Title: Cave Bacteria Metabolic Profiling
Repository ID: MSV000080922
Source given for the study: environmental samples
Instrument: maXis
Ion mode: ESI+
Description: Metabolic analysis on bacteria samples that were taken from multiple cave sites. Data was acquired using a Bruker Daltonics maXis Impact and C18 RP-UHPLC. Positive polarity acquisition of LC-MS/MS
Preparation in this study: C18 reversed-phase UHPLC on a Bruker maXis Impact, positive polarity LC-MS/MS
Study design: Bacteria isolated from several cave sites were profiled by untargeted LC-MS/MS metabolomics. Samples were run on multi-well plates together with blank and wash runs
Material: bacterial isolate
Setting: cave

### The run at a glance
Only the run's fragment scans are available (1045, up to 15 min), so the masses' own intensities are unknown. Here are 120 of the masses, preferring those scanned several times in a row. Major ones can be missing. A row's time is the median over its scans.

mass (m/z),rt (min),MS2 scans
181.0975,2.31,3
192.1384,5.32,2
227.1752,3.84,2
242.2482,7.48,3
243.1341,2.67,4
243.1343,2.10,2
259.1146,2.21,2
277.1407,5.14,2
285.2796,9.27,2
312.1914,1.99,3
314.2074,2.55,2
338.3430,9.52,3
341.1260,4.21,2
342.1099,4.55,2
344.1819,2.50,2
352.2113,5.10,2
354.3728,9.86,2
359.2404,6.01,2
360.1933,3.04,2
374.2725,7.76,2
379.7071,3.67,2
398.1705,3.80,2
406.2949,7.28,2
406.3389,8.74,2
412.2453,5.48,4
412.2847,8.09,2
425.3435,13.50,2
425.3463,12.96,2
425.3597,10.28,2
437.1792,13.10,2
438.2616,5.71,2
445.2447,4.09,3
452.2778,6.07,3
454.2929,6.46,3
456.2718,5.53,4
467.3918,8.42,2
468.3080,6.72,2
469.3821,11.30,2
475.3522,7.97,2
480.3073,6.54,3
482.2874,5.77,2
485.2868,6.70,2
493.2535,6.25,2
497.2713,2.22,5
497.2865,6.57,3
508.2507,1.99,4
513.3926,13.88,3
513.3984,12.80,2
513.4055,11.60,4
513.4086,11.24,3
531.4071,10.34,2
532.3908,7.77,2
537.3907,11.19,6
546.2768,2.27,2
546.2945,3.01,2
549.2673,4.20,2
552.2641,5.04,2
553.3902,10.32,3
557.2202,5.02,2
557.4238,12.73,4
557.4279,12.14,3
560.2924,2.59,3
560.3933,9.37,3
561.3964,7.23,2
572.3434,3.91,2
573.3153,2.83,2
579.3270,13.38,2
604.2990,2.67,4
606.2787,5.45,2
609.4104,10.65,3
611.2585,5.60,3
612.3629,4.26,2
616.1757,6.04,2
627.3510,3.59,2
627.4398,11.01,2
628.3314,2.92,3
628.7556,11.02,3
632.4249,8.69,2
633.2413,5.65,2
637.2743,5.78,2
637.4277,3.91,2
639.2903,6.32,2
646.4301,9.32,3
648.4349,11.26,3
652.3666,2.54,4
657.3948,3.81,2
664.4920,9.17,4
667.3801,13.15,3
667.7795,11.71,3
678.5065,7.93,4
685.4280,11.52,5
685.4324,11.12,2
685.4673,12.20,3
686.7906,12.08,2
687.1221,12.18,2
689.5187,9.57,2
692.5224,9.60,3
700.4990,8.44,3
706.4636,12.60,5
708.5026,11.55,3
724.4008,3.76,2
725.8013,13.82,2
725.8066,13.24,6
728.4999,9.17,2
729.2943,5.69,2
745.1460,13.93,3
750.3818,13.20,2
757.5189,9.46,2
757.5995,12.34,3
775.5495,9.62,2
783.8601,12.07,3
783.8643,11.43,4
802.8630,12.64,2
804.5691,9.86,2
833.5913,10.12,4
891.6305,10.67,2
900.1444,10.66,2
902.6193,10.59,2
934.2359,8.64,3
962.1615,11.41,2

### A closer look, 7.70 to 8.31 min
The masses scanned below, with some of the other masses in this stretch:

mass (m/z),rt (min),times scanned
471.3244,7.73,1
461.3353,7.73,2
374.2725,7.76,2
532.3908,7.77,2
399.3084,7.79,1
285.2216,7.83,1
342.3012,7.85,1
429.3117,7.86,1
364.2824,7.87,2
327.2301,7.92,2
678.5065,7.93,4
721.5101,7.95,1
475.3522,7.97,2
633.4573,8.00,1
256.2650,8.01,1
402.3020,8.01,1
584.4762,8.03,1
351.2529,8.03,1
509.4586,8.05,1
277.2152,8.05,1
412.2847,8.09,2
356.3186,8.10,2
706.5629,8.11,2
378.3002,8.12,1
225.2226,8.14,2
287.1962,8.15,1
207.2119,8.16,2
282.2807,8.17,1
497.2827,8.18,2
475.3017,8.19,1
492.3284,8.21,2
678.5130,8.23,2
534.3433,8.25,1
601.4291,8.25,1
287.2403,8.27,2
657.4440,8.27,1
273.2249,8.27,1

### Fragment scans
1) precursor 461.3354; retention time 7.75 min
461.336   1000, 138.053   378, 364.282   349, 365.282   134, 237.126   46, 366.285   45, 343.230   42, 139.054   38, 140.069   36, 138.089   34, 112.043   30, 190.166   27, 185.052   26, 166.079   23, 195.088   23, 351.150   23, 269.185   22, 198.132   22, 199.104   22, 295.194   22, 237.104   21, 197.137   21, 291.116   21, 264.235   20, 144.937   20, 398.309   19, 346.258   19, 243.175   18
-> C25H46N2NaO4+; most likely C25H46N2O4 as [M+Na]+. No structure assigned. This scan alone may not settle the call. (p = 0.86).
Peaks:
  138.053 = C5H9NNaO2+
  138.089 = C6H13NNaO+
  185.052 = C5H10N2NaO4+
  199.104 = C7H16N2NaO3+
  243.175 = C17H23O+
  264.235 = C17H30NO+ (loss of C8H16NNaO3)
  295.194 = C17H27O4+ (loss of C8H19N2Na)
  461.336 = C25H46N2NaO4+ (precursor)

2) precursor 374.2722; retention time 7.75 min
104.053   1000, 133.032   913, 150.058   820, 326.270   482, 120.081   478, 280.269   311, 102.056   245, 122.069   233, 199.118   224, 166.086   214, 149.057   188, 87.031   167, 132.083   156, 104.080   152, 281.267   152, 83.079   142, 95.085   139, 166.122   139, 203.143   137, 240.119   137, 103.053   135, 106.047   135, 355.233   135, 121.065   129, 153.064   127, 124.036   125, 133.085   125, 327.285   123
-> C20H40NO3S+; most likely C20H39NO3S as [M+H]+. No structure assigned. (p = 0.75).
Peaks:
  95.085 = C7H11+
  102.056 = C4H8NO2+
  103.053 = C8H7+
  104.053 = C4H10NS+
  120.081 = C8H10N+
  121.065 = C8H9O+
  132.083 = C6H14NS+
  133.032 = C5H9O2S+
  150.058 = C5H12NO2S+
  166.086 = C9H12NO2+
  166.122 = C10H16NO+
  203.143 = C14H19O+
  326.270 = C19H36NO3+ (loss of CH4S)

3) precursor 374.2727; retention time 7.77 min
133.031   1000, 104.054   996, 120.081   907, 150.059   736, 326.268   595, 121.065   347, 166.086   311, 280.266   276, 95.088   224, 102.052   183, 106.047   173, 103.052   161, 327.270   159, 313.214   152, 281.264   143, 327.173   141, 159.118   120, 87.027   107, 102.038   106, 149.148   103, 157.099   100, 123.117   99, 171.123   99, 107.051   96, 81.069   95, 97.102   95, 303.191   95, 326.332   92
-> C20H40NO3S+; most likely C20H39NO3S as [M+H]+. No structure assigned. (p = 0.98). Class: Carboxylic acids and derivatives.
Candidates for C20H39NO3S [M+H]+, with the chance of each:
  4-methylsulfanyl-2-(pentadecanoylamino)butanoic acid, CCCCCCCCCCCCCCC(=O)NC(CCSC)C(=O)O (in silico): 0.19
  not listed: 0.81
Peaks:
  81.069 = C6H9+
  87.027 = C4H7S+
  97.102 = C7H13+
  102.038 = C4H8NS+
  104.054 = C4H10NS+
  120.081 = C8H10N+
  121.065 = C8H9O+
  123.117 = C9H15+
  133.031 = C5H9O2S+
  150.059 = C5H12NO2S+
  157.099 = C12H13+
  159.118 = C12H15+
  166.086 = C9H12NO2+
  280.266 = C18H34NO+ (loss of C2H6O2S)
  326.268 = C19H36NO3+ (loss of CH4S)

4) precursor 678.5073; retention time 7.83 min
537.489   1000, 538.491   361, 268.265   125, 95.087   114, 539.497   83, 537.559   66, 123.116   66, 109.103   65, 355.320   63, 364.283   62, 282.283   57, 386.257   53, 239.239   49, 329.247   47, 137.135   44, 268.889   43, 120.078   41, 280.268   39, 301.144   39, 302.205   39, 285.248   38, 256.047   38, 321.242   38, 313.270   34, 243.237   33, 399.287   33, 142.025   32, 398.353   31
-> Level 3: PE 31:0 | C36H72NO8P | [M+H]+. Sum composition; the individual chains are not resolved.
Peaks:
  95.087 = C7H11+
  109.103 = C8H13+
  123.116 = C9H15+
  239.239 = C16H31O+
  268.265 = C17H34NO+
  329.247 = C22H33O2+
  355.320 = C22H43O3+
  364.283 = C22H38NO3+
  537.489 = C34H65O4+ (loss of C2H8NO4P)

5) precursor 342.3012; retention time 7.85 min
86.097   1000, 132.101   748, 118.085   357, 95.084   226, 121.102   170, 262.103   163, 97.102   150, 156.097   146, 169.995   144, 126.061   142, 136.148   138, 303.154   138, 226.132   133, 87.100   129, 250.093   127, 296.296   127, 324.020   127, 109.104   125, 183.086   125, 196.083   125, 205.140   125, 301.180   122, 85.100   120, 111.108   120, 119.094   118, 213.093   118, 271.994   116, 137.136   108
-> [M+H]+ of C20H39NO3; a weak lead is Leu-C14:0, CCCCCCCCCCCCCC(=O)NC(CC(C)C)C(=O)O or something close to it.

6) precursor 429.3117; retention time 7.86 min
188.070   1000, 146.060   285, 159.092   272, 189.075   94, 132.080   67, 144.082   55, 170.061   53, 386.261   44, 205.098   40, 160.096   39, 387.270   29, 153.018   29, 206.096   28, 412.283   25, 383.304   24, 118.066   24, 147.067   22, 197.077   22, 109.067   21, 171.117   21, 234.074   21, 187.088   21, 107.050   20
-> C26H41N2O3+; most likely C26H40N2O3 as [M+H]+. No structure assigned. (p = 0.97). Class: Carboxylic acids and derivatives.
Candidates for C26H40N2O3 [M+H]+, with the chance of each:
  3-(1H-indol-3-yl)-2-(pentadecanoylamino)propanoic acid, CCCCCCCCCCCCCCC(=O)NC(Cc1c[nH]c2ccccc12)C(=O)O (in silico): 0.12
  not listed: 0.88
Peaks:
  132.080 = C9H10N+
  144.082 = C10H10N+
  146.060 = C9H8NO+
  159.092 = C10H11N2+
  170.061 = C11H8NO+
  188.070 = C11H10NO2+
  205.098 = C11H13N2O2+

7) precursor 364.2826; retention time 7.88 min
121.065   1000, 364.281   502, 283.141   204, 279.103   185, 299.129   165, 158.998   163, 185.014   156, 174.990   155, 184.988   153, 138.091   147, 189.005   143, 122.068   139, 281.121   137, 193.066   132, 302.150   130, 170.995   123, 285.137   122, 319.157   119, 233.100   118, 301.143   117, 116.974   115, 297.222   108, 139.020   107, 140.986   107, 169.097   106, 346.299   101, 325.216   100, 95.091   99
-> Comes out with scan 5, and the two masses fit one molecule, C20H39NO3, as [M+H]+ there and [M+Na]+ here. That would make the ion C20H39NNaO3+.

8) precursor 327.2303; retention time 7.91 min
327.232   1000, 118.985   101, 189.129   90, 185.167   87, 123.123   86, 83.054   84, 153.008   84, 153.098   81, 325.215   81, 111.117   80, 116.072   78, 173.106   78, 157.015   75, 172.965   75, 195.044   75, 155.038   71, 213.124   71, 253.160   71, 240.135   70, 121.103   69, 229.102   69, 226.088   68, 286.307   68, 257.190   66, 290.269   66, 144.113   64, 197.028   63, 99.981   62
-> Ion formula C20H32NaO2+; adduct and structure open. This ion alone may not settle the call.

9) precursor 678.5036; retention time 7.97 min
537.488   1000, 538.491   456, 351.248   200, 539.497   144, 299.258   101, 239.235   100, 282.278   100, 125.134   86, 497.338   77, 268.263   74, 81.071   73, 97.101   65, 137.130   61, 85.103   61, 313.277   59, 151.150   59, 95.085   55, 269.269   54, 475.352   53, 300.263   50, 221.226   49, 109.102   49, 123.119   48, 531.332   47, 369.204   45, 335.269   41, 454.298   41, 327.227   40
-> [M+H]+ of PE 31:0, C36H72NO8P (rule-based lipid annotation). Sum composition; the individual chains are not resolved.
Peaks:
  81.071 = C6H9+
  85.103 = C6H13+
  95.085 = C7H11+
  97.101 = C7H13+
  109.102 = C8H13+
  125.134 = C9H17+
  151.150 = C11H19+
  221.226 = C16H29+
  239.235 = C16H31O+
  268.263 = C17H34NO+
  282.278 = C18H36NO+
  299.258 = C18H35O3+
  335.269 = C18H40O3P+
  454.298 = C21H45NO7P+
  475.352 = C26H52O5P+
  537.488 = C34H65O4+ (loss of C2H8NO4P)

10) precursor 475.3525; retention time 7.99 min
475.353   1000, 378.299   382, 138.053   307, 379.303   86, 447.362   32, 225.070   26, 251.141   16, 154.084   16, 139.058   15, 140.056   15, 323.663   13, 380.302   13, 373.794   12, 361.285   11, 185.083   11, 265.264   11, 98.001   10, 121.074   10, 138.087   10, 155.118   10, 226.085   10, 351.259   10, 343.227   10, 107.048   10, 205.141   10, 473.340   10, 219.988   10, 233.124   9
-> Tentative formulas, best first: C28H47N2O4+, score 0.24.

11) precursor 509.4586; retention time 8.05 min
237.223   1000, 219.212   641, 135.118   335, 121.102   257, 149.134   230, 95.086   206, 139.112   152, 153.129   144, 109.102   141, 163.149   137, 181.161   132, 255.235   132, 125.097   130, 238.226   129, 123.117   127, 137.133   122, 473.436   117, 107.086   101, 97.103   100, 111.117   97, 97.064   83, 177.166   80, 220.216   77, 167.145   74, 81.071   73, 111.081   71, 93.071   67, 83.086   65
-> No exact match. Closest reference: *OC(CC=CCCCCCCCC(=O)O)CCCCCC with * = one 16:1 acyl chain ([M+H]+ 535.4721), shifted by -26.0157 (-C2H2). So [M+H]+ of C32H60O4. Treat the relationship as a lead only.
Peaks:
  121.102 = C9H13+
  123.117 = C9H15+
  125.097 = C8H13O+
  135.118 = C10H15+
  137.133 = C10H17+
  139.112 = C9H15O+
  149.134 = C11H17+
  153.129 = C10H17O+
  163.149 = C12H19+
  181.161 = C12H21O+
  219.212 = C16H27+
  237.223 = C16H29O+
  255.235 = C16H31O2+

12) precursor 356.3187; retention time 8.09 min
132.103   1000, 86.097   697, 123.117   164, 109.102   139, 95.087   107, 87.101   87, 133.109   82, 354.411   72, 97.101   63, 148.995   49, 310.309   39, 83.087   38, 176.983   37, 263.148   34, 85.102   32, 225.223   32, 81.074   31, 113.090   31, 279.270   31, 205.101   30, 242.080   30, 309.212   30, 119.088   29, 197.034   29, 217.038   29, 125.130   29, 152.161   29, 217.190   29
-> C21H42NO3+; most likely C21H41NO3 as [M+H]+. No structure assigned. (p = 0.77). Class: Carboxylic acids and derivatives. This scan alone may not settle the call.
Candidates for C21H41NO3 [M+H]+, with the chance of each:
  3-methyl-2-(pentadecanoylamino)pentanoic acid, CCCCCCCCCCCCCCC(=O)NC(C(=O)O)C(C)CC: 0.12
  not listed: 0.88
Peaks:
  86.097 = C5H12N+
  95.087 = C7H11+
  97.101 = C7H13+
  109.102 = C8H13+
  123.117 = C9H15+
  132.103 = C6H14NO2+

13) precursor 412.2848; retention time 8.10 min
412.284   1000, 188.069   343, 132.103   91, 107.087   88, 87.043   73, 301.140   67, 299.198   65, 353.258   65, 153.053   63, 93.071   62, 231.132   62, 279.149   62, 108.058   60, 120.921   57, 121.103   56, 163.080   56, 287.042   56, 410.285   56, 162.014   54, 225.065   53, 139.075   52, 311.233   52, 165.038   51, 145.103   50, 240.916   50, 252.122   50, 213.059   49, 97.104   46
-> Best ion formula, uncertain: C24H39NNaO3+. This ion alone may not settle the call.

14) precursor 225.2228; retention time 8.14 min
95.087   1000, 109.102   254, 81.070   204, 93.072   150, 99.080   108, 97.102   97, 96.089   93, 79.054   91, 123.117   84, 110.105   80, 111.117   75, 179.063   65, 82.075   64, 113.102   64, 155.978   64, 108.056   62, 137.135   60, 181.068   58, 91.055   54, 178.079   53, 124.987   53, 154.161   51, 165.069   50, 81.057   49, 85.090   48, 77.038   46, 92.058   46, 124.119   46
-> Best ion formula, uncertain: C15H29O+. This scan alone may not settle the call. (p = 0.87).
Peaks:
  79.054 = C6H7+
  81.070 = C6H9+ (loss of C9H20O)
  95.087 = C7H11+ (loss of C8H18O)
  97.102 = C7H13+ (loss of C8H16O)
  99.080 = C6H11O+ (loss of C9H18)
  109.102 = C8H13+ (loss of C7H16O)
  111.117 = C8H15+ (loss of C7H14O)
  123.117 = C9H15+ (loss of C6H14O)

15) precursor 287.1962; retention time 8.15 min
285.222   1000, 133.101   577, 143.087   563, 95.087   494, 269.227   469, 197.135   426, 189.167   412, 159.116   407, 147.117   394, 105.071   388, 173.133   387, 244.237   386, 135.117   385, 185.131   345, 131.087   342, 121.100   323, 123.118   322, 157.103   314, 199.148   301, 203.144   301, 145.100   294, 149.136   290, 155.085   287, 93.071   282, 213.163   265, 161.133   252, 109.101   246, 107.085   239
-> Low-mass fragments fit 123.118 C9H15+, 95.087 C7H11+, 93.071 C7H9+.

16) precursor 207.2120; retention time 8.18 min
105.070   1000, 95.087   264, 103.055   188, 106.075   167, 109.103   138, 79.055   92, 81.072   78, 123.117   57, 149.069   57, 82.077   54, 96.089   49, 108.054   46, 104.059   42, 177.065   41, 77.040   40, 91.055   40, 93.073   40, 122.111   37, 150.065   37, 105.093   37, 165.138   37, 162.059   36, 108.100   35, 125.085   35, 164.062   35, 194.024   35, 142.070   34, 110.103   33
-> Tentative formulas, best first: C15H27+, score 0.60. Assuming C15H27+: assigned product ions: 123.117 C9H15+, 95.087 C7H11+, 81.072 C6H9+, 79.055 C6H7+.

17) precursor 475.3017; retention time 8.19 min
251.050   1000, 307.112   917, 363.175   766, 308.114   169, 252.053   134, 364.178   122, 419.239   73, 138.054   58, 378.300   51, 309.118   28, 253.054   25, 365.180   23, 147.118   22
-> C28H44O4P+; most likely C28H43O4P as [M+H]+. No structure assigned. (p = 0.90). Class: Organic phosphoric acids and derivatives.
Peaks:
  307.112 = C16H20O4P+ (loss of C12H24)
  363.175 = C20H28O4P+ (loss of C8H16)
  419.239 = C24H36O4P+ (loss of C4H8)

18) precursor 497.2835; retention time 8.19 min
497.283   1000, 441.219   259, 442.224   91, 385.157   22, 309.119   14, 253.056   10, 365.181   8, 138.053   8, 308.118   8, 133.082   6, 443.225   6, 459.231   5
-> Elutes with scan 17, and together they fit one molecule, C28H43O4P, as [M+H]+ there and [M+Na]+ here. So this ion is probably C28H43NaO4P+.
Peaks:
  385.157 = C20H27NaO4P+ (loss of C8H16)
  441.219 = C24H35NaO4P+ (loss of C4H8)
  497.283 = C28H43NaO4P+ (precursor)

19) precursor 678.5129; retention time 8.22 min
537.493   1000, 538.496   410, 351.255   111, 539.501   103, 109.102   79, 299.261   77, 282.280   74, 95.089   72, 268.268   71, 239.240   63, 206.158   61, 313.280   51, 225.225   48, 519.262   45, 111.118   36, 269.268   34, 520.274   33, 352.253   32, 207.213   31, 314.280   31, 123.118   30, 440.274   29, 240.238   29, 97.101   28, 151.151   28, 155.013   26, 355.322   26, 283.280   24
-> Best ion formula, uncertain: C36H73NO8P+. (p = 0.75).
Peaks:
  109.102 = C8H13+
  282.280 = C18H36NO+
  351.255 = C21H35O4+
  537.493 = C34H65O4+ (loss of C2H8NO4P)

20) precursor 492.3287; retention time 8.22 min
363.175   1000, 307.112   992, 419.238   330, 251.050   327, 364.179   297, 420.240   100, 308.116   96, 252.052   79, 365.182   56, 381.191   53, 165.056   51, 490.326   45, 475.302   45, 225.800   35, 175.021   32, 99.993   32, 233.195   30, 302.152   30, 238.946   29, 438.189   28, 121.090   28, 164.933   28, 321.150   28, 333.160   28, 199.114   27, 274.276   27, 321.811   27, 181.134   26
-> Elutes with scan 17, and together they fit one molecule, C28H43O4P, as [M+H]+ there and [M+NH4]+ here. Tentatively bis(2,4-ditert-butylphenyl) hydrogen phosphate, CC(C)(C)c1ccc(OP(=O)(O)Oc2ccc(C(C)(C)C)cc2C(C)(C)C)c(C(C)(C)C)c1 (C28H43O4P, [M+NH4]+). (p = 0.61). Class: Organic phosphoric acids and derivatives.
Candidates for C28H43O4P [M+NH4]+, with the chance of each:
  bis(2,4-ditert-butylphenyl) hydrogen phosphate, CC(C)(C)c1ccc(OP(=O)(O)Oc2ccc(C(C)(C)C)cc2C(C)(C)C)c(C(C)(C)C)c1: 0.61
  bis(2,6-ditert-butylphenyl) hydrogen phosphate, CC(C)(C)c1cccc(C(C)(C)C)c1OP(=O)(O)Oc1c(C(C)(C)C)cccc1C(C)(C)C: 0.04
  bis(3,5-ditert-butylphenyl) hydrogen phosphate, CC(C)(C)c1cc(OP(=O)(O)Oc2cc(C(C)(C)C)cc(C(C)(C)C)c2)cc(C(C)(C)C)c1: 0.03
  not listed: 0.32
Peaks:
  307.112 = C16H20O4P+ (loss of C12H27N)
  363.175 = C20H28O4P+ (loss of C8H19N)
  419.238 = C24H36O4P+ (loss of C4H11N)
  475.302 = C28H44O4P+ (loss of NH3)

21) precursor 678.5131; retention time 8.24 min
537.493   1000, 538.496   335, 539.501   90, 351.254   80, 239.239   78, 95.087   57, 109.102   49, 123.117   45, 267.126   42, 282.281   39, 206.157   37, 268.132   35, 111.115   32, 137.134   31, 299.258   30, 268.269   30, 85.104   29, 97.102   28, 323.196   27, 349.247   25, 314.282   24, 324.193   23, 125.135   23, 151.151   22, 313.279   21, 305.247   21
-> Best ion formula, uncertain: C36H73NO8P+. (p = 0.75). Class: Glycerophospholipids.
Peaks:
  95.087 = C7H11+
  109.102 = C8H13+
  123.117 = C9H15+
  239.239 = C16H31O+
  351.254 = C21H35O4+
  537.493 = C34H65O4+ (loss of C2H8NO4P)

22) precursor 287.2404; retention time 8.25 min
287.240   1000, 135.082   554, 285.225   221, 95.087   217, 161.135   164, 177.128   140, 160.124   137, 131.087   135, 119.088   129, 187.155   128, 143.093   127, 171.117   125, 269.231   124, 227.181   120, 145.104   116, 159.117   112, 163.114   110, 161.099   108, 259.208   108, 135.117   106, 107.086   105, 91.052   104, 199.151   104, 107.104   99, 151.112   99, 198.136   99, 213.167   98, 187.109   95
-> Ion formula C20H31O+; adduct and structure open. This scan alone may not settle the call.

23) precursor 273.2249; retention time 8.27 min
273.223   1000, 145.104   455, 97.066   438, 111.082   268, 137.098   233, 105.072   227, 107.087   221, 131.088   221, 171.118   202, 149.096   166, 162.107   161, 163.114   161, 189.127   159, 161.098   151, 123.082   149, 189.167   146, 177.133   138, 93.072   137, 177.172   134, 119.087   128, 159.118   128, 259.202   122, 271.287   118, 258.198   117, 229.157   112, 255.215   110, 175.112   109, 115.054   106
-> Neutral losses: H2O to 255.215. Low-mass fragments fit 107.087 C8H11+.

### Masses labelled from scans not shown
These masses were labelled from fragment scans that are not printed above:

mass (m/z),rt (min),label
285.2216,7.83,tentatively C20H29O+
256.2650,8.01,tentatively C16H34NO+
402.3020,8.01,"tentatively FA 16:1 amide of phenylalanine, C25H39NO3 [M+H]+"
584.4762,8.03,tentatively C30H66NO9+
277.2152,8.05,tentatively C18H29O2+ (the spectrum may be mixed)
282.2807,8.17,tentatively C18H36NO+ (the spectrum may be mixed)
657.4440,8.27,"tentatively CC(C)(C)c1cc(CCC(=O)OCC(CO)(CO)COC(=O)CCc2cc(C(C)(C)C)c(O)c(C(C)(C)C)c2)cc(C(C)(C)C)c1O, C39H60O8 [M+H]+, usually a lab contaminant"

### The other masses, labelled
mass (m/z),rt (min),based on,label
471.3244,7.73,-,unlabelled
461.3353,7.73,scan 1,probably C25H46N2O4 [M+Na]+
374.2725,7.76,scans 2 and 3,probably C20H39NO3S [M+H]+
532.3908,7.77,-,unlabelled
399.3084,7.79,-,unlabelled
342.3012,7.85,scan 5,"tentatively Leu-C14:0 or an isomer, C20H39NO3 [M+H]+"
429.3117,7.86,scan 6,probably C26H40N2O3 [M+H]+
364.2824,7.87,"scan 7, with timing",probably [M+Na]+ of the molecule that gives 342.3012 (tentatively Leu-C14:0 or an isomer)
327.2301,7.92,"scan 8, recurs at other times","probably C20H32NaO2+ (perhaps background, or a peak's tail)"
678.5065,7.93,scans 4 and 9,"PE 31:0, C36H72NO8P [M+H]+"
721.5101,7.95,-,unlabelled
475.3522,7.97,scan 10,unlabelled
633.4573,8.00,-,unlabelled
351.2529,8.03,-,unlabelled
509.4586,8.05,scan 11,probably C32H60O4 [M+H]+
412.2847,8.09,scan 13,tentatively C24H39NNaO3+
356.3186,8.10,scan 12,probably C21H41NO3 [M+H]+
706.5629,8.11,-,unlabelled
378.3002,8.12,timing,probably [M+Na]+ of the molecule that gives 356.3186 (C21H41NO3)
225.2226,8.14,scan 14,tentatively C15H29O+
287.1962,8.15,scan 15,unlabelled
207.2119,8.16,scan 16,unlabelled
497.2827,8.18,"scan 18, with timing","probably [M+Na]+ of the molecule that gives 492.3284 (C28H43O4P), usually a lab contaminant"
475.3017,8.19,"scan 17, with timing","probably [M+H]+ of the molecule that gives 492.3284 (C28H43O4P), usually a lab contaminant"
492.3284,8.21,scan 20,"tentatively bis(2,4-ditert-butylphenyl) hydrogen phosphate, C28H43O4P [M+NH4]+, usually a lab contaminant"
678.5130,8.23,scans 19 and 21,tentatively C36H73NO8P+
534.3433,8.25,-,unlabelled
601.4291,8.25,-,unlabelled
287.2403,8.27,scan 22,probably C20H31O+
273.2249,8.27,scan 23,unlabelled

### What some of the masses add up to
- At 7.85 min, 2 masses probably come from one molecule, tentatively Leu-C14:0 or an isomer (C20H39NO3): 342.3012 [M+H]+ and 364.2824 [M+Na]+.
- At 8.10 min, 2 masses probably come from one molecule, C21H41NO3: 356.3186 [M+H]+ and 378.3002 [M+Na]+.
- At 8.21 min, 3 masses probably come from one molecule, tentatively bis(2,4-ditert-butylphenyl) hydrogen phosphate (C28H43O4P), usually a lab contaminant: 492.3284 [M+NH4]+, 475.3017 [M+H]+ and 497.2827 [M+Na]+.